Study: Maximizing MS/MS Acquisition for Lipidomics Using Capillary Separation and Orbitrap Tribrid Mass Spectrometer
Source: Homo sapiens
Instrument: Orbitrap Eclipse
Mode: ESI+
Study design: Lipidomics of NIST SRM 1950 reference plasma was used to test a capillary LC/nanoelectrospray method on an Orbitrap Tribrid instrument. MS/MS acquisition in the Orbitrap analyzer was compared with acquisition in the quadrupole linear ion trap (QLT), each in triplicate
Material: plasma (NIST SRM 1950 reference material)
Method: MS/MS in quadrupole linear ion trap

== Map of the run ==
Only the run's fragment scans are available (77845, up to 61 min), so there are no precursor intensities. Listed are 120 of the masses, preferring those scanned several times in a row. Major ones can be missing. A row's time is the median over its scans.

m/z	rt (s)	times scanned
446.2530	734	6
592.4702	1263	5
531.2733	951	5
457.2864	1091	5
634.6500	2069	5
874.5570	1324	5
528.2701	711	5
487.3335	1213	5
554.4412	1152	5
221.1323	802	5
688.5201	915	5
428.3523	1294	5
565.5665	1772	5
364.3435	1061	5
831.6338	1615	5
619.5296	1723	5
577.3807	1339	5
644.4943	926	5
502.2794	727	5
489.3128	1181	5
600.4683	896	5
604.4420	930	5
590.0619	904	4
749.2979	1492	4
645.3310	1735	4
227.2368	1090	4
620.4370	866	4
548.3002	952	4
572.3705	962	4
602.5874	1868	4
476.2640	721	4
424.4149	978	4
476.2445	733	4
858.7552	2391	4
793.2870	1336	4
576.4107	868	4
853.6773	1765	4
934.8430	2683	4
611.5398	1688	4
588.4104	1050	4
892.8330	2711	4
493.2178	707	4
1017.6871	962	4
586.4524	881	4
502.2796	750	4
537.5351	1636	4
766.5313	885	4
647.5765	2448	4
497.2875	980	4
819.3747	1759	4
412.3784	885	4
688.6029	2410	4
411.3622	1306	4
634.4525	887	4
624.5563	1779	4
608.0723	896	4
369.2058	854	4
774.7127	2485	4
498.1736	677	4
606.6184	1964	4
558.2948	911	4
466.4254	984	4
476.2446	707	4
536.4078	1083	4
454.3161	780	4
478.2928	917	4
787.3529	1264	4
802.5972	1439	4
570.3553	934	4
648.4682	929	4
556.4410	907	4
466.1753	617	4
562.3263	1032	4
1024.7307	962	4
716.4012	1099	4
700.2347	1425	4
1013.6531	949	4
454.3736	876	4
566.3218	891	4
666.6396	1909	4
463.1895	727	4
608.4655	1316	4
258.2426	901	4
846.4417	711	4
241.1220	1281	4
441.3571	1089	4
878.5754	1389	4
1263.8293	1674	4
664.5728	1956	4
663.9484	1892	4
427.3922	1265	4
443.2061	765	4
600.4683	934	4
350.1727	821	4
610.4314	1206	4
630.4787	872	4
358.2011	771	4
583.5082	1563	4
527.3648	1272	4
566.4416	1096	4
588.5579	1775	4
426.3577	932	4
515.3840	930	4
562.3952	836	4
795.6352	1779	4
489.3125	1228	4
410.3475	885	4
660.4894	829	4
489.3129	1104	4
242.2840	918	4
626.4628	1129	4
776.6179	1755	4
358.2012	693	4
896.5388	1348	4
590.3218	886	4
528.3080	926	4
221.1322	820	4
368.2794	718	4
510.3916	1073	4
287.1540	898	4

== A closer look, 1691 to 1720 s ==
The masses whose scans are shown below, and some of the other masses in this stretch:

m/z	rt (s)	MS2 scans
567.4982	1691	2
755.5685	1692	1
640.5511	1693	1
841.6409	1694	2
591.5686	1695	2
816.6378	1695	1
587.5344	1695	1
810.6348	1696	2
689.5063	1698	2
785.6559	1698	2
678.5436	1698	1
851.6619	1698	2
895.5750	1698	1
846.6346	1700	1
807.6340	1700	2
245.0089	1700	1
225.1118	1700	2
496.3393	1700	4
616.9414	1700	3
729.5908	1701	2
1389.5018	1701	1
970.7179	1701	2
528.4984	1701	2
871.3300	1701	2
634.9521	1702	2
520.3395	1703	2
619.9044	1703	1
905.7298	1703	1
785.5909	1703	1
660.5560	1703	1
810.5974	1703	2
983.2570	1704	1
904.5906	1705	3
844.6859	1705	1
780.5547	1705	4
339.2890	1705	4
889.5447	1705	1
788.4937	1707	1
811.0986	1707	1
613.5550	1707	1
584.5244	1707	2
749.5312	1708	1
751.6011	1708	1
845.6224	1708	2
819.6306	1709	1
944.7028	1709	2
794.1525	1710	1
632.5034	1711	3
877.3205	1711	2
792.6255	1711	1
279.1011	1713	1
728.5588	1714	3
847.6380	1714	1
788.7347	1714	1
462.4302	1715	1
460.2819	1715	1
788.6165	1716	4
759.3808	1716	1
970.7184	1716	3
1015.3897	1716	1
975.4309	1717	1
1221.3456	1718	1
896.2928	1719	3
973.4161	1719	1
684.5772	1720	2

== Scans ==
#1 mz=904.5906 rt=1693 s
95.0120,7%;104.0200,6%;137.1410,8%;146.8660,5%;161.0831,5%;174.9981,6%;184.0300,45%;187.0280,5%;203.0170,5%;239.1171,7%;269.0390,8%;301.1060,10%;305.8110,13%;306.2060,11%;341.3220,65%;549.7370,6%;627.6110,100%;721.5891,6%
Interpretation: Ion formula probably C47H87NO13P+.

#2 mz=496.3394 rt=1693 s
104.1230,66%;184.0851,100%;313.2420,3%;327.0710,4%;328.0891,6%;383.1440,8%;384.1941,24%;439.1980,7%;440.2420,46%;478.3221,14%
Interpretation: Ion formula probably C24H51NO7P+.

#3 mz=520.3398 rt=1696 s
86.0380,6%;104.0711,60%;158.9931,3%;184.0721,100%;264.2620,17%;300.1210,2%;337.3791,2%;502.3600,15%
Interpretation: Probably LPC 18:2, C26H50NO7P, as [M+H]+. (p = 0.74).
Fragment ions: m/z 184.0721 C5H15NO4P+; m/z 104.0711 C4H10NO2+

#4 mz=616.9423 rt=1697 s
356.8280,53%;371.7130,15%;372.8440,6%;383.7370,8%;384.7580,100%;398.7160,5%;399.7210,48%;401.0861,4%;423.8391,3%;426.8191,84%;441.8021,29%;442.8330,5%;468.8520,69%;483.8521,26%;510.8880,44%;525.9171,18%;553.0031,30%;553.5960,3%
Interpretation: Likely inorganic or metal-containing ion. (p = 0.65)

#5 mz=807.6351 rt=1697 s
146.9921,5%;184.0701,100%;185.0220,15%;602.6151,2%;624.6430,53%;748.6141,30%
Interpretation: Ion formula C45H89N2NaO6P+; adduct and structure open. This scan alone may not settle the call.

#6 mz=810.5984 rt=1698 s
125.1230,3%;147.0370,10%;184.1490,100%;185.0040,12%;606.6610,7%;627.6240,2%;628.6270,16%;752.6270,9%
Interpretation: Ion formula probably C44H86NNaO8P+. Some main peaks are unassigned, so the spectrum may be mixed.

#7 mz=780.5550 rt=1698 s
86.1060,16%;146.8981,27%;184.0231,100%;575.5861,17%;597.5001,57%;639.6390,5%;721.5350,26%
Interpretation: Probably PC 36:5, C44H78NO8P, as [M+H]+. (p = 0.74).
Fragment ions: m/z 184.0231 C7H6NO5+

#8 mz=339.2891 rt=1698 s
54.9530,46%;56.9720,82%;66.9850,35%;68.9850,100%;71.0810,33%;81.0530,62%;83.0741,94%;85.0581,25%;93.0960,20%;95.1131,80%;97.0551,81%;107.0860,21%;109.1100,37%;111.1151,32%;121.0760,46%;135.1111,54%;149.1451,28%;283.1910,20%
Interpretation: Ion formula C21H39O3+; adduct and structure open. This scan alone may not settle the call. Some main peaks are unassigned, so the spectrum may be mixed.

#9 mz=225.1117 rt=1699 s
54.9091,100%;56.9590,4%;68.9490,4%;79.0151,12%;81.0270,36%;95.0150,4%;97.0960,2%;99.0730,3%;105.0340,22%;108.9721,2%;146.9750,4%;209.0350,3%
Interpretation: Ion formula C12H17O4+; adduct and structure open. This scan alone may not settle the call.

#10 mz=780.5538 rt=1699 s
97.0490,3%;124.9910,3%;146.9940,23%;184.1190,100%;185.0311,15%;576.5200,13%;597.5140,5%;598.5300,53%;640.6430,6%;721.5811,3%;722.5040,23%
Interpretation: Ion formula probably C44H79NO8P+. This scan alone may not settle the call. Some main peaks are unassigned, so the spectrum may be mixed.

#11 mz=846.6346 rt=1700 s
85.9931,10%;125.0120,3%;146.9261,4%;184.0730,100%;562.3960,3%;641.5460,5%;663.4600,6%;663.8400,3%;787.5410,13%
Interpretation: [M+H]+ of PC O-42:7, C50H88NO7P (rule-based lipid annotation).
Fragment ions: m/z 184.0730 C5H15NO4P+

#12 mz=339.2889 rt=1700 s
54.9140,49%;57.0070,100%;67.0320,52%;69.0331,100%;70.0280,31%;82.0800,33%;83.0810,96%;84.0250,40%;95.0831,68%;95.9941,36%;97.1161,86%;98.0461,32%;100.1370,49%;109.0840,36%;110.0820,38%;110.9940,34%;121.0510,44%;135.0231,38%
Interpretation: Ion formula probably C21H39O3+. This scan alone may not settle the call. Some main peaks are unassigned, so the spectrum may be mixed.

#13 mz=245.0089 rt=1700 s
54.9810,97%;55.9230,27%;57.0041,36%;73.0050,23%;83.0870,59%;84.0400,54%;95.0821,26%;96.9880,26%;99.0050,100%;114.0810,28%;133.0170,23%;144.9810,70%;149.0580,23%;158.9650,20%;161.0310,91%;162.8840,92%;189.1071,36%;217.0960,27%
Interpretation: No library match. No formula scored well.

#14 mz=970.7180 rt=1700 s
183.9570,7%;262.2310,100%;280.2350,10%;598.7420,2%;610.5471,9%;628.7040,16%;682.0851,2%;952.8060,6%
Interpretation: Ion formula C54H100NO13+; adduct and structure open. This scan alone may not settle the call.

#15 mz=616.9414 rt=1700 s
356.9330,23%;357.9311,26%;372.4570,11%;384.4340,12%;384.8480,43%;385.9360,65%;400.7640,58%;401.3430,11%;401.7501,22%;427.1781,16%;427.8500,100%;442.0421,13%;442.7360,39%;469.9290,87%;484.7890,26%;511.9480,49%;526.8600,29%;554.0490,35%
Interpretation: Likely inorganic or metal-containing ion. (p = 0.65)

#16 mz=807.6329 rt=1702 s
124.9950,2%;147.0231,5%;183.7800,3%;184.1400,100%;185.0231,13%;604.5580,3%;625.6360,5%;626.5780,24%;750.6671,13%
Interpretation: Ion formula probably C45H89N2NaO6P+. This scan alone may not settle the call. Some main peaks are unassigned, so the spectrum may be mixed.

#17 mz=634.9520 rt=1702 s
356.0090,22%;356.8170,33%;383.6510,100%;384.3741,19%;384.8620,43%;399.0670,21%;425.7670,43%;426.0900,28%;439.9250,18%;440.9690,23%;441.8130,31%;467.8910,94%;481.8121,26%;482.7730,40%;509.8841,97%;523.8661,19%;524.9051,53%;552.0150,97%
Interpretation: Likely inorganic or metal-containing ion. (p = 0.65)

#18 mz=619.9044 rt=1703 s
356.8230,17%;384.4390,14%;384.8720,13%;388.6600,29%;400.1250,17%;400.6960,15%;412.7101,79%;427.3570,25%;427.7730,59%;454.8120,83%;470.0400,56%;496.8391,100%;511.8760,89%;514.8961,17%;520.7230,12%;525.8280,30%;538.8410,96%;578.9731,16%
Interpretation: Likely inorganic or metal-containing ion. (p = 0.65)

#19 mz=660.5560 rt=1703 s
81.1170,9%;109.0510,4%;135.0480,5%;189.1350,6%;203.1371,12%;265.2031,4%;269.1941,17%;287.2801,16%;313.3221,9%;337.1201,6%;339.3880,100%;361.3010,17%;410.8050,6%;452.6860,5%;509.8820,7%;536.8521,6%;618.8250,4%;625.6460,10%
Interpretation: Ion formula probably C41H74NO5+. This scan alone may not settle the call.

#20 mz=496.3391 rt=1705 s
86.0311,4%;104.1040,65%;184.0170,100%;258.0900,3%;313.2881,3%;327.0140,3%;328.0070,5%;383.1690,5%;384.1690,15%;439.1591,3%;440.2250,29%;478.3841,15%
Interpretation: Ion formula probably C24H51NO7P+.

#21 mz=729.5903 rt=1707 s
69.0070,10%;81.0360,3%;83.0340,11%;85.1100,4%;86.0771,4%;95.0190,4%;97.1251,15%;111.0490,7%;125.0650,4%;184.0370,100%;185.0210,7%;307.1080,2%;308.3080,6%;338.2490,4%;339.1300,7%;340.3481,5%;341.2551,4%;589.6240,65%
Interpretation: Ion formula probably C41H82N2O6P+. This scan alone may not settle the call.

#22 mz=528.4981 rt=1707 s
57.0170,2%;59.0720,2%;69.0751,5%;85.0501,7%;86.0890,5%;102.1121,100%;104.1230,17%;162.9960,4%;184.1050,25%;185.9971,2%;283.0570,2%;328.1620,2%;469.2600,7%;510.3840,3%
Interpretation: Ion formula probably C32H66NO4+. This scan alone may not settle the call. Some main peaks are unassigned, so the spectrum may be mixed.

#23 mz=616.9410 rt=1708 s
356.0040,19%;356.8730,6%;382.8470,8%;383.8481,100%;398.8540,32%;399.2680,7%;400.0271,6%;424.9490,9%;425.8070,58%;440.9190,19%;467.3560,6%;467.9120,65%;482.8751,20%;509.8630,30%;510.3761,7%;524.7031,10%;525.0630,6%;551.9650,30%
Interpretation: Likely inorganic or metal-containing ion. (p = 0.65)

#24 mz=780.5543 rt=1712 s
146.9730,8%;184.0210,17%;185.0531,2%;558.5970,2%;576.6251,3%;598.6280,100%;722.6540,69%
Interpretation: Ion formula probably C44H79NO8P+. Some main peaks are unassigned, so the spectrum may be mixed.

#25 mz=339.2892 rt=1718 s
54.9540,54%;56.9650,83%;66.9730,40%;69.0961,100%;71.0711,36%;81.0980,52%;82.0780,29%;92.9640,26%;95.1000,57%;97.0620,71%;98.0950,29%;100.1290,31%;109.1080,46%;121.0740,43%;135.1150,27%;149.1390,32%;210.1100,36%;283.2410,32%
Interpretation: Ion formula C21H39O3+; adduct and structure open. This scan alone may not settle the call. Some main peaks are unassigned, so the spectrum may be mixed.

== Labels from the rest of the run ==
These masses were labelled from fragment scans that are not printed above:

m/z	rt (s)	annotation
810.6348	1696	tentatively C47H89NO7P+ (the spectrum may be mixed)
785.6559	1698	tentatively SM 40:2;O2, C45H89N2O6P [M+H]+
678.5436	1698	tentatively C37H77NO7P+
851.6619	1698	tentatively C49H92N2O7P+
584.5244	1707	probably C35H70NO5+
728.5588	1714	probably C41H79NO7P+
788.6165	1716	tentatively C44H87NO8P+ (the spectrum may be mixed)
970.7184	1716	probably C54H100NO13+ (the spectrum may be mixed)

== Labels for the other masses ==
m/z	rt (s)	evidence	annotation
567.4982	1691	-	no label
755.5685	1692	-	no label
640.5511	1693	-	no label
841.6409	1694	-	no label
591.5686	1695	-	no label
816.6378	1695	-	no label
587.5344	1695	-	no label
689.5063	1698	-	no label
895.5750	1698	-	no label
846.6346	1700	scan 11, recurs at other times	PC O-42:7, C50H88NO7P [M+H]+ (perhaps background, or a peak's tail)
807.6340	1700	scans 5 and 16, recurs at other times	probably C45H89N2NaO6P+ (perhaps background, or a peak's tail)
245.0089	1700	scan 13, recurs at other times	no label (perhaps background, or a peak's tail)
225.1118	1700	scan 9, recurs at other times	probably C12H17O4+ (perhaps background, or a peak's tail)
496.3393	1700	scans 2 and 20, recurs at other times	tentatively C24H51NO7P+ (perhaps background, or a peak's tail)
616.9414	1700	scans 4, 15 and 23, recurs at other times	probably an inorganic or metal-containing ion (perhaps background, or a peak's tail)
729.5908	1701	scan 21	tentatively C41H82N2O6P+
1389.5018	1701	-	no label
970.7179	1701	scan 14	probably C54H100NO13+
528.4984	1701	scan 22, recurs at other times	tentatively C32H66NO4+ (the spectrum may be mixed) (perhaps background, or a peak's tail)
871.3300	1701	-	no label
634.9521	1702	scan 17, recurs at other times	probably an inorganic or metal-containing ion (perhaps background, or a peak's tail)
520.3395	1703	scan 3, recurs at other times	likely LPC 18:2, C26H50NO7P [M+H]+ (perhaps background, or a peak's tail)
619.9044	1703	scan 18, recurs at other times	probably an inorganic or metal-containing ion (perhaps background, or a peak's tail)
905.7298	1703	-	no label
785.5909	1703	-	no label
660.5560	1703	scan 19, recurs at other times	tentatively C41H74NO5+ (perhaps background, or a peak's tail)
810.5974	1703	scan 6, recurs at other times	tentatively C44H86NNaO8P+ (the spectrum may be mixed) (perhaps background, or a peak's tail)
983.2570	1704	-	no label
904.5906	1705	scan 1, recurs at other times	tentatively C47H87NO13P+ (perhaps background, or a peak's tail)
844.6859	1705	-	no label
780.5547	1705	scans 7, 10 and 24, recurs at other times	likely PC 36:5, C44H78NO8P [M+H]+ (perhaps background, or a peak's tail)
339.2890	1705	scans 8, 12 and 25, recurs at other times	probably C21H39O3+ (the spectrum may be mixed) (perhaps background, or a peak's tail)
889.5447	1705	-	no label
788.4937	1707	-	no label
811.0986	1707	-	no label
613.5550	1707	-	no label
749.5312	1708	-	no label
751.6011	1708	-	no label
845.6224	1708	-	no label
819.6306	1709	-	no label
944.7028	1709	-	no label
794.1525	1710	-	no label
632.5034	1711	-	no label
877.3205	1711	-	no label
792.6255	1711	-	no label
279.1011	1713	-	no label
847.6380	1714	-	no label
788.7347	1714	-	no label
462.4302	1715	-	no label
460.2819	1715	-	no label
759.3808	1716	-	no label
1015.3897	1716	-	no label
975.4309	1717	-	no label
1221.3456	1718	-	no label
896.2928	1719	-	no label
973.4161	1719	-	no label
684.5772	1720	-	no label